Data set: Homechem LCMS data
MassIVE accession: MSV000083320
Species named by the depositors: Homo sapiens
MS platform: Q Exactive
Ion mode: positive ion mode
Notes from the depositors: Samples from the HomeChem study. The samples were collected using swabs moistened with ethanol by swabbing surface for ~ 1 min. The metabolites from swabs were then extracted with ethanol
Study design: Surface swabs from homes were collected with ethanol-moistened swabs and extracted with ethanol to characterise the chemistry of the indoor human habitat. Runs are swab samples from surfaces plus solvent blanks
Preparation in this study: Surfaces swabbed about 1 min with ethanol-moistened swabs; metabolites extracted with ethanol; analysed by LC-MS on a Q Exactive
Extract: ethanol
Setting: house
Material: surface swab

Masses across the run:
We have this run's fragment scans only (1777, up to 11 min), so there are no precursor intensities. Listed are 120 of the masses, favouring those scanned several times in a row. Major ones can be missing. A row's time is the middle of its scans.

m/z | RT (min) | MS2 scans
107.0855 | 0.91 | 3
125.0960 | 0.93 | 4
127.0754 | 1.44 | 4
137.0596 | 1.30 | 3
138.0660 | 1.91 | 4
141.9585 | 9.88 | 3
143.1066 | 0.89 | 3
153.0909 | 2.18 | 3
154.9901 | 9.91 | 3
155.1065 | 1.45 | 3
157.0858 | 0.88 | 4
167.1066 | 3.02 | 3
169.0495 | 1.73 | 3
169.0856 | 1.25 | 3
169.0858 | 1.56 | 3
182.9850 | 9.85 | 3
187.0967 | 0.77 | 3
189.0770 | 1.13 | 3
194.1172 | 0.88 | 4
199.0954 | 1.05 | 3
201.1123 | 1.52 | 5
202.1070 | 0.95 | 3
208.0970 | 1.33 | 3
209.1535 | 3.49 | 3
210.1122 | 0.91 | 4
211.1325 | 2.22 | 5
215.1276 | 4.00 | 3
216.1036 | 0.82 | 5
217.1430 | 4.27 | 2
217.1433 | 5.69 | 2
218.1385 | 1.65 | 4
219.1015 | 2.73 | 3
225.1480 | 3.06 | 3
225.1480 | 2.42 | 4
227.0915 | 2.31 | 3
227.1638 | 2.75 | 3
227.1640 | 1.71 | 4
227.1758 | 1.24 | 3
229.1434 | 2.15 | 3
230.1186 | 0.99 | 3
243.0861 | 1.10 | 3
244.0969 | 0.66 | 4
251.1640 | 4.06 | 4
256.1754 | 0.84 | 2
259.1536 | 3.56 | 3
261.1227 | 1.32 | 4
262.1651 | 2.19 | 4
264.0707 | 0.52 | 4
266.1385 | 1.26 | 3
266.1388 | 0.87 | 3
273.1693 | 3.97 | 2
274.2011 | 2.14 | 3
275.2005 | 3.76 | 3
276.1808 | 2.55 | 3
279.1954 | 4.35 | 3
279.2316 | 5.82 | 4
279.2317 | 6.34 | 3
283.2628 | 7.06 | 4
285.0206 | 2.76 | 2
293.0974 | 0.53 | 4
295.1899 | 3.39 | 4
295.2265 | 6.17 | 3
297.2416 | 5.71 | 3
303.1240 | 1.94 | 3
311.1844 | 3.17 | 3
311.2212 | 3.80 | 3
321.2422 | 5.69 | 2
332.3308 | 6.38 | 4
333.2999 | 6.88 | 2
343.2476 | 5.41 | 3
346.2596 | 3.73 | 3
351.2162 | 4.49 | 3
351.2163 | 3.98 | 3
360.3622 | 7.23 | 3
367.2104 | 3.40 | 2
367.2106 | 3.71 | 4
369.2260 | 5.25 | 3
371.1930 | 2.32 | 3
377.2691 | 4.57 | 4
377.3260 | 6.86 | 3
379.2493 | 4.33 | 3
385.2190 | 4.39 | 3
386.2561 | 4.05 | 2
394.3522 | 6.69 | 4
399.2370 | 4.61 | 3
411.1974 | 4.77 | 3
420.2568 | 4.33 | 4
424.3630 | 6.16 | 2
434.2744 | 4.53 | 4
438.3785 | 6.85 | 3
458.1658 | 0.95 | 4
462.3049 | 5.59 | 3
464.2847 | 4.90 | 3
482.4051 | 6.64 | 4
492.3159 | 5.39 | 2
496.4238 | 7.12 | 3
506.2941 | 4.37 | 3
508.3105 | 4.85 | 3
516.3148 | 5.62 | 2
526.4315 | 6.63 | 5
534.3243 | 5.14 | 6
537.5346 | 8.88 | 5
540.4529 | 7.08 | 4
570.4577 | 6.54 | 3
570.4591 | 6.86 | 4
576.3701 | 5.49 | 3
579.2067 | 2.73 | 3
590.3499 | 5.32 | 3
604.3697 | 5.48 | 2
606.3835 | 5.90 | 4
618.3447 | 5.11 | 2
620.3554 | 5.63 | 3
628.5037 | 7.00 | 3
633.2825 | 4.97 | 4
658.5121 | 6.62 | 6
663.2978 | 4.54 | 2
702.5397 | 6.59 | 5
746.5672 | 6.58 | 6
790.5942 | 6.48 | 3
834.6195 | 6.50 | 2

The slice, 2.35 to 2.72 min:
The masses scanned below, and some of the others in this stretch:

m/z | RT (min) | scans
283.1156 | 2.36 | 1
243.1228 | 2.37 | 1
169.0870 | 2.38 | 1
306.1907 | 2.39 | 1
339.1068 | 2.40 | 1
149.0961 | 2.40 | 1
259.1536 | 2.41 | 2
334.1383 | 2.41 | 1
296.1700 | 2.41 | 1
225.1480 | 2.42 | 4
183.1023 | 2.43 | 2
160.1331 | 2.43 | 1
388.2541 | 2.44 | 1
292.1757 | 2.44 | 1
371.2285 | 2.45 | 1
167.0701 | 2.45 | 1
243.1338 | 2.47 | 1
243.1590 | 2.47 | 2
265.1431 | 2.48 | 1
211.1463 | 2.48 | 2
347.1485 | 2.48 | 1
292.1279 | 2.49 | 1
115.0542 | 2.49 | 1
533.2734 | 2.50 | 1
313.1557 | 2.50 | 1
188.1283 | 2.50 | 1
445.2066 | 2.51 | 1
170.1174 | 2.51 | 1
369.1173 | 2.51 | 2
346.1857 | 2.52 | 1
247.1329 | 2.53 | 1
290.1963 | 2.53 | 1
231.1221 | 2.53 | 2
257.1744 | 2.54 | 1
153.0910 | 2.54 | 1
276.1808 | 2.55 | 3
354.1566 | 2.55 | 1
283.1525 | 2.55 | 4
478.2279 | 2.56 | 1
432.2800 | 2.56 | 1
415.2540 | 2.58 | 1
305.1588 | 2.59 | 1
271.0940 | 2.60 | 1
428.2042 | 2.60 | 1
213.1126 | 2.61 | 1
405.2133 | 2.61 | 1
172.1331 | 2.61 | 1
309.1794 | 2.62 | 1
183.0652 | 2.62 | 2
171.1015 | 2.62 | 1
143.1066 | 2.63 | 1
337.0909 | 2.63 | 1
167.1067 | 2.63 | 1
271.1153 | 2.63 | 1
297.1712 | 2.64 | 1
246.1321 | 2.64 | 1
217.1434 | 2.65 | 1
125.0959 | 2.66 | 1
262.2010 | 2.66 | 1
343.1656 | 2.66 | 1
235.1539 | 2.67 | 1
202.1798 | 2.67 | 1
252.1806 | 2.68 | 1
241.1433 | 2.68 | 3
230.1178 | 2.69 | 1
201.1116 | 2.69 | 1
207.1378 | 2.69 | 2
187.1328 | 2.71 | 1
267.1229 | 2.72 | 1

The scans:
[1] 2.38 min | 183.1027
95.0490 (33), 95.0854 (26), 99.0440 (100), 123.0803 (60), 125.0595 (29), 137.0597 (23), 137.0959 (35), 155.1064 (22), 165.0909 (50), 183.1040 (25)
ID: Losses from the precursor: C2H6O to 137.0597. Fragments with one fitting formula: 155.1064 C9H15O2+, 137.0959 C9H13O+, 125.0595 C7H9O2+, 123.0803 C8H11O+, 99.0440 C5H7O2+, 95.0854 C7H11+, 95.0490 C6H7O+.

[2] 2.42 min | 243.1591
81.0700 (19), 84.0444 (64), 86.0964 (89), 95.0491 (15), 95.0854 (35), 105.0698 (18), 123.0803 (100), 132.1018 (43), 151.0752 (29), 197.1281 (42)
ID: Fragments with one fitting formula: 123.0803 C8H11O+, 95.0854 C7H11+, 95.0491 C6H7O+, 86.0964 C5H12N+, 81.0700 C6H9+. Possible markers: 86.0964 (leucine or isoleucine immonium).

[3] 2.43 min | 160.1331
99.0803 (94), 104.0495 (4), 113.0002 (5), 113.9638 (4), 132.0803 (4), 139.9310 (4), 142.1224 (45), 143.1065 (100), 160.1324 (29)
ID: The ion is C8H18NO2+. Estimated probability 1.00.
Peaks:
- 99.0803 C6H11O+ loss of C2H7NO
- 142.1224 C8H16NO+ loss of H2O
- 143.1065 C8H15O2+ loss of NH3
- 160.1324 C8H18NO2+ (precursor)

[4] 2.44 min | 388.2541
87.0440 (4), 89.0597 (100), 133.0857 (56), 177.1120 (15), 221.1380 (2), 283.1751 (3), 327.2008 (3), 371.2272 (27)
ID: C16H34O9, seen as [M+NH4]+; assigned to Octaethylene glycol, OCCOCCOCCOCCOCCOCCOCCOCCO. Estimated probability 0.92. Class: Organooxygen compounds.
Peaks:
- 87.0440 C4H7O2+
- 89.0597 C4H9O2+
- 133.0857 C6H13O3+
- 177.1120 C8H17O4+
- 371.2272 C16H35O9+ loss of NH3
Candidates for C16H34O9 [M+NH4]+, with the chance of each:
- Octaethylene glycol, OCCOCCOCCOCCOCCOCCOCCOCCO 0.92
- other 0.08

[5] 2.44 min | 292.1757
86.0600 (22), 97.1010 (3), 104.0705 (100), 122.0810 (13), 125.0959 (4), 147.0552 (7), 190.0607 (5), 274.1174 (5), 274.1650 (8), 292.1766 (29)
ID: Likely formula C13H25NO6 ([M+H]+, ion C13H26NO6+). Estimated probability 0.97.
Peaks:
- 86.0600 C4H8NO+
- 104.0705 C4H10NO2+ loss of C9H16O4
- 122.0810 C4H12NO3+ loss of C9H14O3
- 274.1650 C13H24NO5+ loss of H2O
- 292.1766 C13H26NO6+ (precursor)
Candidates for C13H25NO6 [M+H]+, with the chance of each:
- O=C(O)CCCCCCCC(=O)NC(CO)(CO)CO (in silico) 0.20
- other 0.80

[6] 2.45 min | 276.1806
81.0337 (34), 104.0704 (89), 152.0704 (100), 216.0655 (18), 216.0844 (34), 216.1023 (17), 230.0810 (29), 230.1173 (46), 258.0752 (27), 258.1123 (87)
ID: The ion is C13H26NO5+. A better scan would help confirm this.

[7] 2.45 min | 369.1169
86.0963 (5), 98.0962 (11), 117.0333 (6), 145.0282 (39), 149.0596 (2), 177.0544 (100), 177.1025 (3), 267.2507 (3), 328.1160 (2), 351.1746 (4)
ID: Tentatively 3-O-Feruloylquinic acid, COc1cc(C=CC(=O)OC2CC(O)(C(=O)O)CC(O)C2O)ccc1O (C17H20O9, [M+H]+). Estimated probability 0.65. Class: Organooxygen compounds.
Peaks:
- 117.0333 C8H5O+
- 145.0282 C9H5O2+
- 177.0544 C10H9O3+ loss of C7H12O6
Candidates for C17H20O9 [M+H]+, with the chance of each:
- 3-O-Feruloylquinic acid, COc1cc(C=CC(=O)OC2CC(O)(C(=O)O)CC(O)C2O)ccc1O 0.65
- COc1ccc(C=CC(=O)OC2CC(O)(C(=O)O)CC(O)C2O)cc1O 0.08
- 4-Feruloylquinic acid, COc1cc(C=CC(=O)OC2C(O)CC(O)(C(=O)O)CC2O)ccc1O 0.04
- other 0.23

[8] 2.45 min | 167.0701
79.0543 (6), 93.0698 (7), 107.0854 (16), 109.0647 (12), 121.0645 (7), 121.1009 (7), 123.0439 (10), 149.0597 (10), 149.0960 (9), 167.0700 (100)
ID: The ion is C9H11O3+. Estimated probability 1.00.
Peaks:
- 79.0543 C6H7+ loss of C3H4O3
- 93.0698 C7H9+ loss of C2H2O3
- 109.0647 C7H9O+ loss of C2H2O2
- 121.0645 C8H9O+ loss of CH2O2
- 123.0439 C7H7O2+ loss of C2H4O
- 149.0597 C9H9O2+ loss of H2O
- 167.0700 C9H11O3+ (precursor)

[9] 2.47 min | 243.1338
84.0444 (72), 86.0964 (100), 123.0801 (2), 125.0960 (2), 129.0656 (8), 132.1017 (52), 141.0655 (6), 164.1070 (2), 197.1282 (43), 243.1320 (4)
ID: Likely formula C11H18N2O4 ([M+H]+, ion C11H19N2O4+). Estimated probability 0.90. Class: Carboxylic acids and derivatives.
Peaks:
- 84.0444 C4H6NO+ loss of C7H13NO3
- 86.0964 C5H12N+ loss of C6H7NO4
- 129.0656 C5H9N2O2+ loss of C6H10O2
- 132.1017 C6H14NO2+ loss of C5H5NO2
- 141.0655 C6H9N2O2+ loss of C5H10O2
- 197.1282 C10H17N2O2+ loss of CH2O2
- 243.1320 C11H19N2O4+ (precursor)
Candidates for C11H18N2O4 [M+H]+, with the chance of each:
- Pyroglutamylleucine, CC(C)CC(NC(=O)C1CCC(=O)N1)C(=O)O 0.13
- CC(C)CC1NC(=O)C(CCC(=O)O)NC1=O 0.03
- other 0.84

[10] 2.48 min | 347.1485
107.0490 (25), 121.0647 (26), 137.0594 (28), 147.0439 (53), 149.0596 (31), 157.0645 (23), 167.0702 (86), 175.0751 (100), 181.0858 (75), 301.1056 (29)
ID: The ion is C19H23O6+. Estimated probability 1.00.
Peaks:
- 107.0490 C7H7O+
- 121.0647 C8H9O+
- 137.0594 C8H9O2+
- 147.0439 C9H7O2+
- 149.0596 C9H9O2+ loss of C10H14O4
- 157.0645 C11H9O+ loss of C8H14O5
- 167.0702 C9H11O3+ loss of C10H12O3
- 175.0751 C11H11O2+ loss of C8H12O4
- 181.0858 C10H13O3+ loss of C9H10O3
- 301.1056 C17H17O5+ loss of C2H6O

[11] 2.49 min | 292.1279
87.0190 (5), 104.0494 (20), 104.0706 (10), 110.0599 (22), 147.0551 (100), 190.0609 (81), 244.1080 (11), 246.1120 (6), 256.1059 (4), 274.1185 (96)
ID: Losses from the precursor: H2O to 274.1185. Tentative formulas, best first: C14H18N3O4+, score 0.80. The first would be C14H17N3O4 as [M+H]+. If C14H18N3O4+: assigned product ions: 274.1185 C14H16N3O3+, 244.1080 C13H14N3O2+, 190.0609 C9H8N3O2+, 147.0551 C8H7N2O+, 110.0599 C6H8NO+, 104.0706 C4H10NO2+, 104.0494 C7H6N+, 87.0190 C2H3N2O2+.

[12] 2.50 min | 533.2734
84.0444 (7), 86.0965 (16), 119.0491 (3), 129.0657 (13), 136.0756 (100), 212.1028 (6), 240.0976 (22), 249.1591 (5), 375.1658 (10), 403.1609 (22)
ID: Likely formula C25H36N6O7 ([M+H]+, ion C25H37N6O7+). Estimated probability 0.99. Class: Polypeptides.
Peaks:
- 84.0444 C4H6NO+
- 86.0965 C5H12N+
- 129.0657 C5H9N2O2+
- 136.0756 C8H10NO+
- 212.1028 C9H14N3O3+
- 240.0976 C10H14N3O4+
- 249.1591 C14H21N2O2+
- 375.1658 C18H23N4O5+ loss of C7H14N2O2
- 403.1609 C19H23N4O6+ loss of C6H14N2O

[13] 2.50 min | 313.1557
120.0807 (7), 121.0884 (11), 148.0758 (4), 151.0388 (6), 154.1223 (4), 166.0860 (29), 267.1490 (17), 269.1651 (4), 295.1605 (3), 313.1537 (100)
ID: Losses from the precursor: CO2 to 269.1651. Tentative formulas, best first: C18H21N2O3+, score 0.52. The first would be C18H20N2O3 as [M+H]+. If C18H21N2O3+: assigned product ions: 269.1651 C17H21N2O+, 267.1490 C17H19N2O+, 166.0860 C9H12NO2+, 154.1223 C9H16NO+, 151.0388 C8H7O3+, 148.0758 C9H10NO+, 120.0807 C8H10N+. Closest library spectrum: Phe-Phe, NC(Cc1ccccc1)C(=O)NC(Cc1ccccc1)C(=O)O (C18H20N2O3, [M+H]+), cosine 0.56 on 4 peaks; too weak to name it.

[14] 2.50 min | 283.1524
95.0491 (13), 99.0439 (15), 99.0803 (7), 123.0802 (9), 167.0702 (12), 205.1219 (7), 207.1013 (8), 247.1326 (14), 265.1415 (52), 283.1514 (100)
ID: Tentative composition C13H24NaO5+. A better scan would help confirm this. Estimated probability 0.80.
Peaks:
- 95.0491 C6H7O+
- 99.0439 C5H7O2+ loss of C8H17NaO3
- 99.0803 C6H11O+ loss of C7H13NaO4
- 123.0802 C8H11O+
- 205.1219 C13H17O2+
- 265.1415 C13H22NaO4+ loss of H2O
- 283.1514 C13H24NaO5+ (precursor)

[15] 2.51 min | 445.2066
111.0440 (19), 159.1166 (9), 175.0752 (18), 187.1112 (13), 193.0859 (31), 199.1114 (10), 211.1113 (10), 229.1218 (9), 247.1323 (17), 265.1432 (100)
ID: C21H32O10, [M+H]+: C1(O)C(OC2CC3(C)COC(C)(C2)C3(O)C=CC(C)=CC(=O)O)OC(CO)C(O)C1O or an isomer (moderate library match). Belongs to Prenol lipids.
Peaks:
- 111.0440 C6H7O2+
- 159.1166 C12H15+
- 175.0752 C11H11O2+
- 187.1112 C13H15O+
- 193.0859 C11H13O3+
- 199.1114 C14H15O+
- 211.1113 C15H15O+
- 229.1218 C15H17O2+
- 247.1323 C15H19O3+ loss of C6H14O7
- 265.1432 C15H21O4+ loss of C6H12O6

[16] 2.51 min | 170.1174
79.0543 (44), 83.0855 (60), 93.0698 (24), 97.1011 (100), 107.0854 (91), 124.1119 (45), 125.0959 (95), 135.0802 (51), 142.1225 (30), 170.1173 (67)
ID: The ion is C9H16NO2+. Estimated probability 1.00.
Peaks:
- 79.0543 C6H7+ loss of C3H9NO2
- 83.0855 C6H11+ loss of C3H5NO2
- 93.0698 C7H9+ loss of C2H7NO2
- 97.1011 C7H13+ loss of C2H3NO2
- 107.0854 C8H11+ loss of CH5NO2
- 124.1119 C8H14N+ loss of CH2O2
- 142.1225 C8H16NO+ loss of CO
- 170.1173 C9H16NO2+ (precursor)

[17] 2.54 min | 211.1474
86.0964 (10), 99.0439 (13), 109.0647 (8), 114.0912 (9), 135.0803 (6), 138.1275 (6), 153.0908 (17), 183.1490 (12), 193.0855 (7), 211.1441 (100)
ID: Unknown.

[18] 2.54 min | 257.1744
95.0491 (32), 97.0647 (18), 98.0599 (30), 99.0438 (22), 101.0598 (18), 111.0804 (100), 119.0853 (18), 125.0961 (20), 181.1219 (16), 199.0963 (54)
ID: The ion is C14H25O4+. Estimated probability 0.94.
Peaks:
- 95.0491 C6H7O+ loss of C8H18O3
- 97.0647 C6H9O+ loss of C8H16O3
- 99.0438 C5H7O2+ loss of C9H18O2
- 101.0598 C5H9O2+ loss of C9H16O2
- 111.0804 C7H11O+ loss of C7H14O3
- 119.0853 C9H11+
- 181.1219 C11H17O2+ loss of C3H8O2
- 199.0963 C10H15O4+ loss of C4H10

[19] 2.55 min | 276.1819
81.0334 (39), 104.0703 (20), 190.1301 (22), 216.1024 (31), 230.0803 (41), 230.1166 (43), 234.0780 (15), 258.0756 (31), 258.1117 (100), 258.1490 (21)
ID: Fragments with one fitting formula: 104.0703 C4H10NO2+.

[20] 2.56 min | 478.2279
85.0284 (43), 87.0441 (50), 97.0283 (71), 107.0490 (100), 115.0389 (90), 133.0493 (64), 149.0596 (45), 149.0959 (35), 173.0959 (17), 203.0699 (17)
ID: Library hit: CC(CCc1ccc(O)cc1)OC1OC(COC2OCC(O)(CO)C2O)C(O)C(O)C1O; C21H32O11; [M+NH4]+. Isomers are not excluded. Compound class: Fatty Acyls.
Peaks:
- 85.0284 C4H5O2+
- 87.0441 C4H7O2+
- 97.0283 C5H5O2+
- 107.0490 C7H7O+
- 115.0389 C5H7O3+
- 133.0493 C5H9O4+
- 149.0596 C9H9O2+
- 149.0959 C10H13O+
- 173.0959 C12H13O+
- 203.0699 C12H11O3+

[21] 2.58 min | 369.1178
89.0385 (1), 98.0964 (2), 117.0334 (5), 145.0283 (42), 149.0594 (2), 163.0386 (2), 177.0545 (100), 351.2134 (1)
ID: The ion is C17H21O9+. Estimated probability 1.00. Class: Organooxygen compounds.
Peaks:
- 117.0334 C8H5O+
- 145.0283 C9H5O2+
- 177.0545 C10H9O3+ loss of C7H12O6

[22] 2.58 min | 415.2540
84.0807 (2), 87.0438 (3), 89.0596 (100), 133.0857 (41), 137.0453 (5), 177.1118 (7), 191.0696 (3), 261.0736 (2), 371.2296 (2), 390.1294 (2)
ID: C18H38O10, seen as [M+H]+; assigned to Nonaethylene glycol, OCCOCCOCCOCCOCCOCCOCCOCCOCCO. Estimated probability 0.90. Class: Organooxygen compounds.
Peaks:
- 89.0596 C4H9O2+
- 133.0857 C6H13O3+
- 137.0453 C4H9O5+
- 177.1118 C8H17O4+
Candidates for C18H38O10 [M+H]+, with the chance of each:
- Nonaethylene glycol, OCCOCCOCCOCCOCCOCCOCCOCCOCCO 0.90
- other 0.10

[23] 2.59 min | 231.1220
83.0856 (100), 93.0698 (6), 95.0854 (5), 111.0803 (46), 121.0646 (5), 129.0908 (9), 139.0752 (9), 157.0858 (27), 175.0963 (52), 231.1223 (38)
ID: The ion is C11H19O5+. Estimated probability 0.99.
Peaks:
- 83.0856 C6H11+ loss of C5H8O5
- 93.0698 C7H9+ loss of C4H10O5
- 95.0854 C7H11+ loss of C4H8O5
- 111.0803 C7H11O+ loss of C4H8O4
- 121.0646 C8H9O+
- 129.0908 C7H13O2+ loss of C4H6O3
- 139.0752 C8H11O2+ loss of C3H8O3
- 157.0858 C8H13O3+ loss of C3H6O2
- 175.0963 C8H15O4+ loss of C3H4O
- 231.1223 C11H19O5+ (precursor)
Candidates for C11H18O5 [M+H]+, with the chance of each:
- 8-(oxiran-2-ylmethoxy)-8-oxooctanoic acid, O=C(O)CCCCCCC(=O)OCC1CO1 0.24
- O=C1CCCCCCC(=O)OC(CO)CO1 (in silico) 0.03
- other 0.73

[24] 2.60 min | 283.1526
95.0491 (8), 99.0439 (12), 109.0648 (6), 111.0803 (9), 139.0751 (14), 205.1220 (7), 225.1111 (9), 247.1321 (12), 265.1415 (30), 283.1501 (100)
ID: Losses from the precursor: H2O to 265.1415, 2 H2O to 247.1321. Fragments with one fitting formula: 111.0803 C7H11O+, 109.0648 C7H9O+, 99.0439 C5H7O2+, 95.0491 C6H7O+.

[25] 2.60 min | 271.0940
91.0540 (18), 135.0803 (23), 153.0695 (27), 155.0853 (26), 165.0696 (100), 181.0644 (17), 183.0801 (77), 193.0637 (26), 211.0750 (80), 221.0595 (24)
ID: The ion is C14H16NaO4+. This ion alone may not settle the call. Estimated probability 0.91.
Peaks:
- 91.0540 C7H7+ loss of C7H9NaO4
- 153.0695 C12H9+
- 155.0853 C12H11+ loss of C2H5NaO4
- 165.0696 C13H9+
- 181.0644 C13H9O+
- 183.0801 C13H11O+
- 193.0637 C14H9O+
- 211.0750 C14H11O2+

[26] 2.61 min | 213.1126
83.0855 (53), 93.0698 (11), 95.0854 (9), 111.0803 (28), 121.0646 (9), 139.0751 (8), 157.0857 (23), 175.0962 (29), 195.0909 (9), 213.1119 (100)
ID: The ion is C11H17O4+. Estimated probability 0.99.
Peaks:
- 83.0855 C6H11+ loss of C5H6O4
- 93.0698 C7H9+ loss of C4H8O4
- 95.0854 C7H11+ loss of C4H6O4
- 111.0803 C7H11O+ loss of C4H6O3
- 121.0646 C8H9O+ loss of C3H8O3
- 139.0751 C8H11O2+ loss of C3H6O2
- 157.0857 C8H13O3+ loss of C3H4O
- 175.0962 C8H15O4+ loss of C3H2
- 213.1119 C11H17O4+ (precursor)
Candidates, with the chance of each:
- 8-oxo-8-prop-2-ynoxyoctanoic acid, C#CCOC(=O)CCCCCCC(=O)O as [M+H]+ 0.26
- 8-(oxiran-2-ylmethoxy)-8-oxooctanoic acid, O=C(O)CCCCCCC(=O)OCC1CO1 as [M+H-H2O]+ 0.12
- other 0.62

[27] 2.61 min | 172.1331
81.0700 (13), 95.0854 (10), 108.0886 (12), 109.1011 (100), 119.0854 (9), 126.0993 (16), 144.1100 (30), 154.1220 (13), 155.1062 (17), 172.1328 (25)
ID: Likely formula C9H14O2 ([M+NH4]+, ion C9H18NO2+). Estimated probability 0.79.
Peaks:
- 81.0700 C6H9+ loss of C3H9NO2
- 95.0854 C7H11+ loss of C2H7NO2
- 109.1011 C8H13+ loss of CH5NO2
- 119.0854 C9H11+ loss of 2 H2O + NH3
- 154.1220 C9H16NO+ loss of H2O
- 155.1062 C9H15O2+ loss of NH3
- 172.1328 C9H18NO2+ (precursor)

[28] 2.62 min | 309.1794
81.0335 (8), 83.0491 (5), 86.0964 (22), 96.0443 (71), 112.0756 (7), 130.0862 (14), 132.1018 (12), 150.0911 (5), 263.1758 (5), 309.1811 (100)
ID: Tentative composition C16H25N2O4+. This spectrum alone may not be enough to confirm it. Estimated probability 0.51.
Peaks:
- 81.0335 C5H5O+
- 83.0491 C5H7O+
- 86.0964 C5H12N+
- 96.0443 C5H6NO+
- 112.0756 C6H10NO+ loss of C10H15NO3
- 130.0862 C6H12NO2+ loss of C10H13NO2
- 132.1018 C6H14NO2+ loss of C10H11NO2
- 150.0911 C9H12NO+ loss of C7H13NO3
- 263.1758 C15H23N2O2+ loss of CH2O2
- 309.1811 C16H25N2O4+ (precursor)

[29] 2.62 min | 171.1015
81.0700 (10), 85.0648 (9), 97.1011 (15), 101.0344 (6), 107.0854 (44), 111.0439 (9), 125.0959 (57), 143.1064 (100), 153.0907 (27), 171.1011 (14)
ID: The ion is C9H15O3+. Estimated probability 1.00.
Peaks:
- 81.0700 C6H9+ loss of C3H6O3
- 85.0648 C5H9O+ loss of C4H6O2
- 97.1011 C7H13+ loss of C2H2O3
- 107.0854 C8H11+ loss of CH2O2 + H2O
- 111.0439 C6H7O2+ loss of C3H8O
- 143.1064 C8H15O2+ loss of CO
- 153.0907 C9H13O2+ loss of H2O
- 171.1011 C9H15O3+ (precursor)

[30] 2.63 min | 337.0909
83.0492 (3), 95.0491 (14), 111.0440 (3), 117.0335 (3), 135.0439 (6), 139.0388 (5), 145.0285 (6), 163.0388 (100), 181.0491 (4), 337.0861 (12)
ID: Likely formula C16H16O8 ([M+H]+, ion C16H17O8+). Estimated probability 0.77. Class: Cinnamic acids and derivatives.
Peaks:
- 95.0491 C6H7O+
- 135.0439 C8H7O2+
- 139.0388 C7H7O3+ loss of C9H10O5
- 145.0285 C9H5O2+ loss of C7H12O6
- 163.0388 C9H7O3+ loss of C7H10O5
Candidates for C16H16O8 [M+H]+, with the chance of each:
- Dactylifric acid, O=C(C=Cc1ccc(O)c(O)c1)OC1C=C(C(=O)O)CC(O)C1O 0.14
- 3-Caffeoylquinic acid lactone, O=C(C=Cc1ccc(O)c(O)c1)OC1CC2(O)CC(OC2=O)C1O 0.09
- 4-o-caffeoylshikimic acid, O=C(C=Cc1ccc(O)c(O)c1)OC1C(O)C=C(C(=O)O)CC1O 0.07
- O=C(C=Cc1ccc(O)c(O)c1)OC12CC(O)C(O)C(C1)OC2=O 0.05
- other 0.65

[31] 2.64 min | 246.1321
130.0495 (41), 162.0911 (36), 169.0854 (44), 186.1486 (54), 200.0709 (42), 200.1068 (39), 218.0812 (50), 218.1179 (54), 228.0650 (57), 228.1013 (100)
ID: Fragments with one fitting formula: 130.0495 C5H8NO3+.

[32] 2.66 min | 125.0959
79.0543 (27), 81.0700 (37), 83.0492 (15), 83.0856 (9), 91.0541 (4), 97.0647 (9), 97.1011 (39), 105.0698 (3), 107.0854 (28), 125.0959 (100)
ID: The ion is C8H13O+. May be an in-source fragment. Estimated probability 1.00.
Peaks:
- 79.0543 C6H7+ loss of C2H6O
- 81.0700 C6H9+ loss of C2H4O
- 83.0492 C5H7O+ loss of C3H6
- 83.0856 C6H11+ loss of C2H2O
- 91.0541 C7H7+
- 97.0647 C6H9O+ loss of C2H4
- 97.1011 C7H13+ loss of CO
- 107.0854 C8H11+ loss of H2O

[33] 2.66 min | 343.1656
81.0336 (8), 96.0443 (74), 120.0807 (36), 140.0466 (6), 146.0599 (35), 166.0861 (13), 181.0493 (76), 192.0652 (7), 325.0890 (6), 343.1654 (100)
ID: Ion C19H23N2O4+; neutral C19H22N2O4, RDBE 10; structure open.
Peaks:
- 81.0336 C5H5O+
- 96.0443 C5H6NO+
- 120.0807 C8H10N+
- 146.0599 C9H8NO+ loss of C10H15NO3
- 166.0861 C9H12NO2+ loss of C10H11NO2
- 181.0493 C9H9O4+ loss of C10H14N2
- 192.0652 C10H10NO3+ loss of C9H13NO
- 343.1654 C19H23N2O4+ (precursor)

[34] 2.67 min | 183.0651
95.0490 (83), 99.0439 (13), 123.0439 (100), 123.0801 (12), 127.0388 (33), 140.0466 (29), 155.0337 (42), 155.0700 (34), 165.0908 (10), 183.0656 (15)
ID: Likely formula C9H10O4 ([M+H]+, ion C9H11O4+). Estimated probability 0.93.
Peaks:
- 95.0490 C6H7O+ loss of C3H4O3
- 99.0439 C5H7O2+ loss of C4H4O2
- 123.0439 C7H7O2+ loss of C2H4O2
- 127.0388 C6H7O3+ loss of C3H4O
- 140.0466 C7H8O3+•
- 155.0337 C7H7O4+ loss of C2H4
- 155.0700 C8H11O3+ loss of CO
- 183.0656 C9H11O4+ (precursor)
Candidates for C9H10O4 [M+H]+, with the chance of each:
- Syringaldehyde, COc1cc(C=O)cc(OC)c1O 0.28
- 5-hydroxy-2,4-dimethoxybenzaldehyde, COc1cc(OC)c(C=O)cc1O 0.03
- 4-hydroxy-2,5-dimethoxybenzaldehyde, COc1cc(C=O)c(OC)cc1O 0.03
- other 0.66

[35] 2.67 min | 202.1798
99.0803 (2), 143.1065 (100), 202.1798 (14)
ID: Tentatively Hexanoylcholine, CCCCCC(=O)OCC[N+](C)(C)C (C11H24NO2, [M]+). Estimated probability 0.51. Class: Organonitrogen compounds.
Peaks:
- 143.1065 C8H15O2+ loss of C3H9N
- 202.1798 C11H24NO2+ (precursor)
Candidates for C11H24NO2 [M]+, with the chance of each:
- Hexanoylcholine, CCCCCC(=O)OCC[N+](C)(C)C 0.51
- other 0.49

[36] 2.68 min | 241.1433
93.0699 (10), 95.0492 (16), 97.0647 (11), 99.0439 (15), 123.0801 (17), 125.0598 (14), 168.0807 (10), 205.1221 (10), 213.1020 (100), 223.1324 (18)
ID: The ion is C13H21O4+.

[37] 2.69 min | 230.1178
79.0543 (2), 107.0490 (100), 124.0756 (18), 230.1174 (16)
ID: The ion is C14H16NO2+. Estimated probability 1.00.
Peaks:
- 107.0490 C7H7O+ loss of C7H9NO
- 124.0756 C7H10NO+ loss of C7H6O
- 230.1174 C14H16NO2+ (precursor)

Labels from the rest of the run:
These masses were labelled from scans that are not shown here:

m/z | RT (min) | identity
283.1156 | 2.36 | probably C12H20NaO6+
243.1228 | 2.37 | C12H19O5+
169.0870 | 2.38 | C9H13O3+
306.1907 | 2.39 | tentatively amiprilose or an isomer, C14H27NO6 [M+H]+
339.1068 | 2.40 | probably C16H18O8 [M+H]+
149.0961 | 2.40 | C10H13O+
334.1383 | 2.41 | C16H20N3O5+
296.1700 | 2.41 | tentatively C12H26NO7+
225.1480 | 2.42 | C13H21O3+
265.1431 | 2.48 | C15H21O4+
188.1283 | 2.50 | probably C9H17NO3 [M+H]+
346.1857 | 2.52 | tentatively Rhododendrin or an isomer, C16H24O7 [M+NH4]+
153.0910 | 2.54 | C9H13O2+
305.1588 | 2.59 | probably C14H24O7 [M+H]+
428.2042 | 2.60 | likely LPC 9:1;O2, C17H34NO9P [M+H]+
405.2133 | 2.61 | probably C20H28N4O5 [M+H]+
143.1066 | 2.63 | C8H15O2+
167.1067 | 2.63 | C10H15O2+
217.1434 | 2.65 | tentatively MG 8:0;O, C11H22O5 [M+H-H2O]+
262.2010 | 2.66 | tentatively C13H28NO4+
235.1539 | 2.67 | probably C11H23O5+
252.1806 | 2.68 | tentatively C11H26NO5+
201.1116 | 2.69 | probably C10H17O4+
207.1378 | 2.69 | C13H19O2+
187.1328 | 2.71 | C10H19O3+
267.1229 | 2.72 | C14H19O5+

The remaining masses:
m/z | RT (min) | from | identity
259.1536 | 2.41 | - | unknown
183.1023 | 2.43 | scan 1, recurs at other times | unknown (perhaps background, or a peak's tail)
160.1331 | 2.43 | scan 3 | C8H18NO2+
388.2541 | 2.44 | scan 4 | Octaethylene glycol, C16H34O9 [M+NH4]+, usually a lab contaminant
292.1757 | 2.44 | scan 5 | probably C13H25NO6 [M+H]+
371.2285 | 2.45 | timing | probably [M+H]+ of the molecule that gives 388.2541 (Octaethylene glycol), usually a lab contaminant
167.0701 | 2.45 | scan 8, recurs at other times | C9H11O3+ (perhaps background, or a peak's tail)
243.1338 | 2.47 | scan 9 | probably C11H18N2O4 [M+H]+
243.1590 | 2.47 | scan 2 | unknown
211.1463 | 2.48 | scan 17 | unknown
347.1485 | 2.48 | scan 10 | C19H23O6+
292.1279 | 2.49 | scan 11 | unknown
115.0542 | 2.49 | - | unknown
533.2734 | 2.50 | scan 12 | probably C25H36N6O7 [M+H]+
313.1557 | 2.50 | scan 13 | unknown
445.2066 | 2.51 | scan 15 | tentatively CC(C=CC1(O)C2(C)COC1(C)CC(OC1OC(CO)C(O)C(O)C1O)C2)=CC(=O)O or an isomer, C21H32O10 [M+H]+
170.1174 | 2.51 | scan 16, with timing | probably [M+H-H2O]+ of the molecule that gives 188.1283 (C9H17NO3)
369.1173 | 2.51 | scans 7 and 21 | tentatively 3-O-Feruloylquinic acid, C17H20O9 [M+H]+
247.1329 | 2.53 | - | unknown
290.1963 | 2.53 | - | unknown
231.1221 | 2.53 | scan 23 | C11H19O5+
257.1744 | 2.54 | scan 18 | C14H25O4+
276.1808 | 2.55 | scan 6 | probably C13H26NO5+
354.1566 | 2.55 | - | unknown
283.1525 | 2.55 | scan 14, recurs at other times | tentatively C13H24NaO5+ (perhaps background, or a peak's tail)
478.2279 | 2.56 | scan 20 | putatively CC(CCc1ccc(O)cc1)OC1OC(COC2OCC(O)(CO)C2O)C(O)C(O)C1O or an isomer, C21H32O11 [M+NH4]+
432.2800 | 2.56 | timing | probably [M+NH4]+ of the molecule that gives 415.2540 (Nonaethylene glycol), usually a lab contaminant
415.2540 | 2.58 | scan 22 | Nonaethylene glycol, C18H38O10 [M+H]+, usually a lab contaminant
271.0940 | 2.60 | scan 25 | probably C14H16NaO4+
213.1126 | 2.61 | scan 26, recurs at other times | C11H17O4+ (perhaps background, or a peak's tail)
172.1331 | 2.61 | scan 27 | probably C9H14O2 [M+NH4]+
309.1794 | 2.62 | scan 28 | tentatively C16H25N2O4+
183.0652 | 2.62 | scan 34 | probably C9H10O4 [M+H]+
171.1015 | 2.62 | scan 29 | C9H15O3+
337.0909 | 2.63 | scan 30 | probably C16H16O8 [M+H]+
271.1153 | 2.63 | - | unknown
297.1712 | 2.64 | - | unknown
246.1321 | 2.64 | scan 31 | unknown
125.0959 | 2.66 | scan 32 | C8H13O+
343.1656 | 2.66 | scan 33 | C19H23N2O4+
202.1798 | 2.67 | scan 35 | tentatively Hexanoylcholine, C11H24NO2 [M]+
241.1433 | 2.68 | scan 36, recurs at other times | probably C13H21O4+ (perhaps background, or a peak's tail)
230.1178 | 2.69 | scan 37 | C14H16NO2+

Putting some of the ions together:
- At 2.44 min, 2 masses probably come from one molecule, Octaethylene glycol (C16H34O9), usually a lab contaminant: 388.2541 [M+NH4]+ and 371.2285 [M+H]+.
- At 2.50 min, 2 masses probably come from one molecule, C9H17NO3: 188.1283 [M+H]+ and 170.1174 [M+H-H2O]+.
- At 2.58 min, 2 masses probably come from one molecule, Nonaethylene glycol (C18H38O10), usually a lab contaminant: 415.2540 [M+H]+ and 432.2800 [M+NH4]+.